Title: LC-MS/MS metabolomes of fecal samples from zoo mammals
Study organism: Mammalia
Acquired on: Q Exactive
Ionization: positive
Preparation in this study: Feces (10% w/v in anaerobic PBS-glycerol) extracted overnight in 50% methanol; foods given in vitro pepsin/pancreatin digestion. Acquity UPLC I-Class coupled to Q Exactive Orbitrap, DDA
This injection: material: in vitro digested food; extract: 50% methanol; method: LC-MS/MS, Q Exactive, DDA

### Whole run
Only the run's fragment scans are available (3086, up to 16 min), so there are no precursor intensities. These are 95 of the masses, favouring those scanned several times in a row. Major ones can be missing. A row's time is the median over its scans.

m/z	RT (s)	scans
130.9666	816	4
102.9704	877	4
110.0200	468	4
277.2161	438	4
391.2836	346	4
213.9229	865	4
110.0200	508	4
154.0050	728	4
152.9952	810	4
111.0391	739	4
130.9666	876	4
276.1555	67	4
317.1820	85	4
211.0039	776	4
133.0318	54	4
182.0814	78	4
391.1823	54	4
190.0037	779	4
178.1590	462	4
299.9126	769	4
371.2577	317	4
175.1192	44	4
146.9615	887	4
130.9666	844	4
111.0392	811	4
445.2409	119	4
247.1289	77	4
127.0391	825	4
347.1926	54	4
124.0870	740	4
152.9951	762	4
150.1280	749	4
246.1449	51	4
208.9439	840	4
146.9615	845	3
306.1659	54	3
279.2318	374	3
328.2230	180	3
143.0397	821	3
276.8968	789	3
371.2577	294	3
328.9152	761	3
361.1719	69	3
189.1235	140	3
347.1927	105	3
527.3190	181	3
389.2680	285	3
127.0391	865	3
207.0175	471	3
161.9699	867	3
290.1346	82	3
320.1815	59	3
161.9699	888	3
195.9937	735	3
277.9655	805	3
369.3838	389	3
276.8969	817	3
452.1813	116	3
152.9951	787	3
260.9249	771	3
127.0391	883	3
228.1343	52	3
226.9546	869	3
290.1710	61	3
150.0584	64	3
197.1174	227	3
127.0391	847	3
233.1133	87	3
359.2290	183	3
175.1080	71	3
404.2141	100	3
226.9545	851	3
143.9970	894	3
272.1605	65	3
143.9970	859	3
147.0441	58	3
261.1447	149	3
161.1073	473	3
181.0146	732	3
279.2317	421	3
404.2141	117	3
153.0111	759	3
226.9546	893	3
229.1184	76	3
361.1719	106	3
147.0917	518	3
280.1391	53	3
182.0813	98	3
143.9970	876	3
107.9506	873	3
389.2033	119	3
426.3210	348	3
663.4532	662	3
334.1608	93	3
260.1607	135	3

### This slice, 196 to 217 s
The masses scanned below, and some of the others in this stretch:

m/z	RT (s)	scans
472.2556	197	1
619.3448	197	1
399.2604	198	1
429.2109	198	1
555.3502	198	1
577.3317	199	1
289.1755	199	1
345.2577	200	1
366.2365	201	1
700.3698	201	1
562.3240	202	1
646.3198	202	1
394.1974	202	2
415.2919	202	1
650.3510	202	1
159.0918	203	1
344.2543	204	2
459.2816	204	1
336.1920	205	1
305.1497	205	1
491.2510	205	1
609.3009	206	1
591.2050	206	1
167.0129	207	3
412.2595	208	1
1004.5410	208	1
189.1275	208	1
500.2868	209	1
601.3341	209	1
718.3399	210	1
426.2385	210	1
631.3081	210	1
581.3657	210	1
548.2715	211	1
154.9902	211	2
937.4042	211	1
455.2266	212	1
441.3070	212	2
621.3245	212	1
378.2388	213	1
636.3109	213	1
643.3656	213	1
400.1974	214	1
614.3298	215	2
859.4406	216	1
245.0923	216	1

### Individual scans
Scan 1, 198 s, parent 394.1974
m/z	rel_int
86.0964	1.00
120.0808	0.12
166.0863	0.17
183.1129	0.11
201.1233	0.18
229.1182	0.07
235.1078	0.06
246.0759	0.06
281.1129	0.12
Ion C19H28N3O6+, likely [M+H]+ of C19H27N3O6; structure open. Estimated probability 1.00.

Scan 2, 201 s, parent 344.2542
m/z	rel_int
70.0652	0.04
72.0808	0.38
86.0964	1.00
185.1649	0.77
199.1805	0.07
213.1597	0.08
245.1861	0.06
Ion C17H34N3O4+, likely [M+H]+ of C17H33N3O4; structure open. Estimated probability 0.99. Likely class: Polypeptides.
Ranked candidates for C17H33N3O4 [M+H]+:
- Val-Ile-Ile, CCC(C)C(NC(=O)C(NC(=O)C(N)C(C)C)C(C)CC)C(=O)O: 0.06
- Val-Ile-Leu, CCC(C)C(NC(=O)C(N)C(C)C)C(=O)NC(CC(C)C)C(=O)O: 0.04
- Val-Leu-Ile, CCC(C)C(NC(=O)C(CC(C)C)NC(=O)C(N)C(C)C)C(=O)O: 0.03
- other: 0.87

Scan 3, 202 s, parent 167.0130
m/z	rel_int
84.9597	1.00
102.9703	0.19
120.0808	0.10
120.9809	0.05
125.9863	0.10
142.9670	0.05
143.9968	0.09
Likely inorganic or metal-containing ion. Estimated probability 0.80.

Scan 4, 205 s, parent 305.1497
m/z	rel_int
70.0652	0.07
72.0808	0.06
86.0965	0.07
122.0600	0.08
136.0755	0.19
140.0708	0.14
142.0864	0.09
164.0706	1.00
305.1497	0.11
Best ion formula, uncertain: C16H21N2O4+. Estimated probability 0.53.

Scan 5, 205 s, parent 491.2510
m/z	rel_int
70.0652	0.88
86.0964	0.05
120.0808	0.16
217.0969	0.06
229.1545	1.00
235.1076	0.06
Ion formula C24H35N4O7+; adduct and structure open. Estimated probability 1.00.

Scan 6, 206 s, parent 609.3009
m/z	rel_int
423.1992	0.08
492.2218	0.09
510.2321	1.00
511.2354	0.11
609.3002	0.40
Ion C29H42N6NaO7+, likely [M+Na]+ of C29H42N6O7; structure open. Estimated probability 0.95.

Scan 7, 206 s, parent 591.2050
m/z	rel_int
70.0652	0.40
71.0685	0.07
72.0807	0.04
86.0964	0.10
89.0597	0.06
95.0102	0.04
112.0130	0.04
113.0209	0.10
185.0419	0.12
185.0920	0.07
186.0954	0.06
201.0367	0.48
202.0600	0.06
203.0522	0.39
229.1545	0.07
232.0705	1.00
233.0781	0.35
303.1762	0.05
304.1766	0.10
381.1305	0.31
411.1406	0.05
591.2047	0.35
By mass alone: 89.0597 C4H9O2+, 86.0964 C5H12N+, 70.0652 C4H8N+. Commonly read as 70.0652 (proline immonium), though other structures fit. No confident formula. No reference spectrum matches.

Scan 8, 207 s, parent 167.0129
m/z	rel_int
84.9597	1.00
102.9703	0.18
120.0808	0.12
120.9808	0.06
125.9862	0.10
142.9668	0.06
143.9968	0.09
Likely inorganic or metal-containing ion. Estimated probability 0.80.

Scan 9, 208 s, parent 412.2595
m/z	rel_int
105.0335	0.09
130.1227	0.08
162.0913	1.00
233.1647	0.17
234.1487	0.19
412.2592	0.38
Ion C24H34N3O3+, likely [M+H]+ of C24H33N3O3; structure open. Estimated probability 0.94. Likely class: Benzene and substituted derivatives.
Ranked candidates for C24H33N3O3 [M+H]+:
- NCCCN(CCCCN(CCCO)C(=O)c1ccccc1)C(=O)c1ccccc1 (in silico): 0.11
- other: 0.89

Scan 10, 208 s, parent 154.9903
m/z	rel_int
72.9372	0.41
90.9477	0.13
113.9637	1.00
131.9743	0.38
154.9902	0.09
Likely inorganic or metal-containing ion. Estimated probability 0.80.

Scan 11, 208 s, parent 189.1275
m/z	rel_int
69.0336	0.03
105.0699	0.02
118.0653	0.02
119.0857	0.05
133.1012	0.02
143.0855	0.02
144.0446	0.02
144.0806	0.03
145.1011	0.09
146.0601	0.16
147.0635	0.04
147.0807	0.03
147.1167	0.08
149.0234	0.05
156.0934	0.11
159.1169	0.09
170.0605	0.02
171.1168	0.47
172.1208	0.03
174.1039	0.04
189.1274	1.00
Ion formula C13H17O+; adduct and structure open. Estimated probability 1.00.

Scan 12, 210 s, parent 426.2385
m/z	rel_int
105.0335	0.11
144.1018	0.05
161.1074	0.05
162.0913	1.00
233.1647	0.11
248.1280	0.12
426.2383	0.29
Ion C24H32N3O4+, likely [M+H]+ of C24H31N3O4; structure open. Estimated probability 0.96.

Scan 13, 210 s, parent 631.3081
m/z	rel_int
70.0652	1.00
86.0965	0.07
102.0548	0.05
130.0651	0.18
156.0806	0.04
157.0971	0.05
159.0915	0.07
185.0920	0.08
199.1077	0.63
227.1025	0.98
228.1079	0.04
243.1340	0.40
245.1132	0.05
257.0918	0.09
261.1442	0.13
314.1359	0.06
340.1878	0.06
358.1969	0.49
Ion C30H43N6O9+, likely [M+H]+ of C30H42N6O9; structure open. Estimated probability 1.00. Likely class: Polypeptides.
Ranked candidates for C30H42N6O9 [M+H]+:
- CC(C)CC(NC(=O)C(CCC(=O)O)NC(=O)C1CCCN1C(=O)C(CO)NC(=O)C(N)Cc1c[nH]c2ccccc12)C(=O)O (in silico): 0.10
- CCC(C)C(NC(=O)C(CCC(=O)O)NC(=O)C1CCCN1C(=O)C(CO)NC(=O)C(N)Cc1c[nH]c2ccccc12)C(=O)O (in silico): 0.03
- other: 0.87

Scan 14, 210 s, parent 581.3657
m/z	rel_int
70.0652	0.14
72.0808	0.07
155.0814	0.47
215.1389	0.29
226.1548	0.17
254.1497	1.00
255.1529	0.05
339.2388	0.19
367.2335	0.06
Ion C28H49N6O7+, likely [M+H]+ of C28H48N6O7; structure open. Estimated probability 0.99. Likely class: Polypeptides.

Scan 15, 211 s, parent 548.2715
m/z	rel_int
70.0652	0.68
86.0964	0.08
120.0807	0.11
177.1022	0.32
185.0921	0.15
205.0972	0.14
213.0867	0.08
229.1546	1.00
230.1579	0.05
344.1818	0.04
Ion C26H38N5O8+, likely [M+H]+ of C26H37N5O8; structure open. Estimated probability 1.00.
Ranked candidates for C26H37N5O8 [M+H]+:
- CCC(C)C(NC(=O)C1CCCN1C(=O)C(CC(=O)O)NC(=O)C(Cc1ccccc1)NC(=O)CN)C(=O)O (in silico): 0.07
- CC(C)CC(NC(=O)C1CCCN1C(=O)C(CC(=O)O)NC(=O)C(Cc1ccccc1)NC(=O)CN)C(=O)O (in silico): 0.03
- other: 0.90

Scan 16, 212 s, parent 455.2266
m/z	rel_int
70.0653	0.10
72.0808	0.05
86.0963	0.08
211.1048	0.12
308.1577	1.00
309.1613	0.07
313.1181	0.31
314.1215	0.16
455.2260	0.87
Ion C22H32N4NaO5+, likely [M+Na]+ of C22H32N4O5; structure open. Estimated probability 0.91. Likely class: Polypeptides. This ion alone may not settle the call.

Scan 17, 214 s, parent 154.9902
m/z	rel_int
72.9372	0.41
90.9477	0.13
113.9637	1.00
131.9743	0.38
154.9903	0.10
Likely inorganic or metal-containing ion. Estimated probability 0.80.

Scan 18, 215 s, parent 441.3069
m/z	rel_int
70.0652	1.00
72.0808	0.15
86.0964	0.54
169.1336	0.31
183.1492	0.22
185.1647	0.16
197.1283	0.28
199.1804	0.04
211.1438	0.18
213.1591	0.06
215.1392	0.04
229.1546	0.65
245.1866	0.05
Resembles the [M+H]+ spectrum of diprotin A (CCC(C)C(N)C(=O)N1CCCC1C(=O)NC(C(=O)O)C(C)CC, m/z 342.2387); the precursor differs by +C5H9NO. Formula C22H40N4O5, [M+H]+. Most simply a valine-size residue added, position undetermined. Treat the relationship as a lead only.

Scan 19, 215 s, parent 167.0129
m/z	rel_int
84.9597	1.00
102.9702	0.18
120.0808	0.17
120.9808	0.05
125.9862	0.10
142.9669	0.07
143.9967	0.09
Reads as calcium adduct ion (CaC5H7N2O2+). Estimated probability 0.86.

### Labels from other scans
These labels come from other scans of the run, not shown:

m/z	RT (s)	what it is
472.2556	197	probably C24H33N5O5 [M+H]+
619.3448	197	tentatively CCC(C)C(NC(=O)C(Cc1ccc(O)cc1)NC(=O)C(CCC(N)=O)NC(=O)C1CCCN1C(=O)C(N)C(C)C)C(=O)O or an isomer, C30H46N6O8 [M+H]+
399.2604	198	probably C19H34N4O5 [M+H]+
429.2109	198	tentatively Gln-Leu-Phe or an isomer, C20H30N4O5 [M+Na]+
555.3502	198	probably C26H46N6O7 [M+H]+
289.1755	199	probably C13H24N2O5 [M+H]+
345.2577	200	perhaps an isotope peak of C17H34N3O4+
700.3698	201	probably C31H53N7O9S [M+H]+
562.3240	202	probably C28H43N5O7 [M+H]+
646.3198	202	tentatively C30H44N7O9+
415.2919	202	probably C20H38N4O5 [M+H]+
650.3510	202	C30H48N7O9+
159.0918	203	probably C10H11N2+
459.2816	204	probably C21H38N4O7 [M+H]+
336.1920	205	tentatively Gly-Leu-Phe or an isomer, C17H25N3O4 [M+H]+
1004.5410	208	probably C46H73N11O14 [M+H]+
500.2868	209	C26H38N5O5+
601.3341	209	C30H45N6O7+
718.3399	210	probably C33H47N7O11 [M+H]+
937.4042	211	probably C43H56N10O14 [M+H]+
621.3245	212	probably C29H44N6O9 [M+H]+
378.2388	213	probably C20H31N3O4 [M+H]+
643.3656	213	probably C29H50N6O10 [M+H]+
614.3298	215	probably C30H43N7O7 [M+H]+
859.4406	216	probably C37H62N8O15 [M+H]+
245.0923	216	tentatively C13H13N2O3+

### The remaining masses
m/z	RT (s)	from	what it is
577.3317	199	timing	probably [M+Na]+ of the molecule that gives 555.3502 (C26H46N6O7)
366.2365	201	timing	probably [M+Na]+ of the molecule that gives 344.2543 (C17H33N3O4)
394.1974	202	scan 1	probably C19H27N3O6 [M+H]+
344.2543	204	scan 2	probably C17H33N3O4 [M+H]+
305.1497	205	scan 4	tentatively C16H21N2O4+
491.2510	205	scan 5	C24H35N4O7+
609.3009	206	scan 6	probably C29H42N6O7 [M+Na]+
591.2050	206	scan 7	no label
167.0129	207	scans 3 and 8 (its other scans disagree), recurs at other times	probably an inorganic or metal-containing ion (perhaps background, or a peak's tail)
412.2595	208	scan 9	probably C24H33N3O3 [M+H]+
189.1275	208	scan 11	C13H17O+
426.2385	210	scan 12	probably C24H31N3O4 [M+H]+
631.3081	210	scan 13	probably C30H42N6O9 [M+H]+
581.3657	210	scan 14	probably C28H48N6O7 [M+H]+
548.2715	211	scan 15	probably C26H37N5O8 [M+H]+
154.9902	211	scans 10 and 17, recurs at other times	probably an inorganic or metal-containing ion (perhaps background, or a peak's tail)
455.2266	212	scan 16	probably C22H32N4O5 [M+Na]+
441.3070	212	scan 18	probably C22H40N4O5 [M+H]+
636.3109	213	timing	probably [M+Na]+ of the molecule that gives 614.3298 (C30H43N7O7)
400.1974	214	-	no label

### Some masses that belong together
- At 198 s, 2 masses probably come from one molecule, C26H46N6O7: 555.3502 [M+H]+ and 577.3317 [M+Na]+.
- At 204 s, 2 masses probably come from one molecule, C17H33N3O4: 344.2543 [M+H]+ and 366.2365 [M+Na]+.
- At 215 s, 2 masses probably come from one molecule, C30H43N7O7: 614.3298 [M+H]+ and 636.3109 [M+Na]+.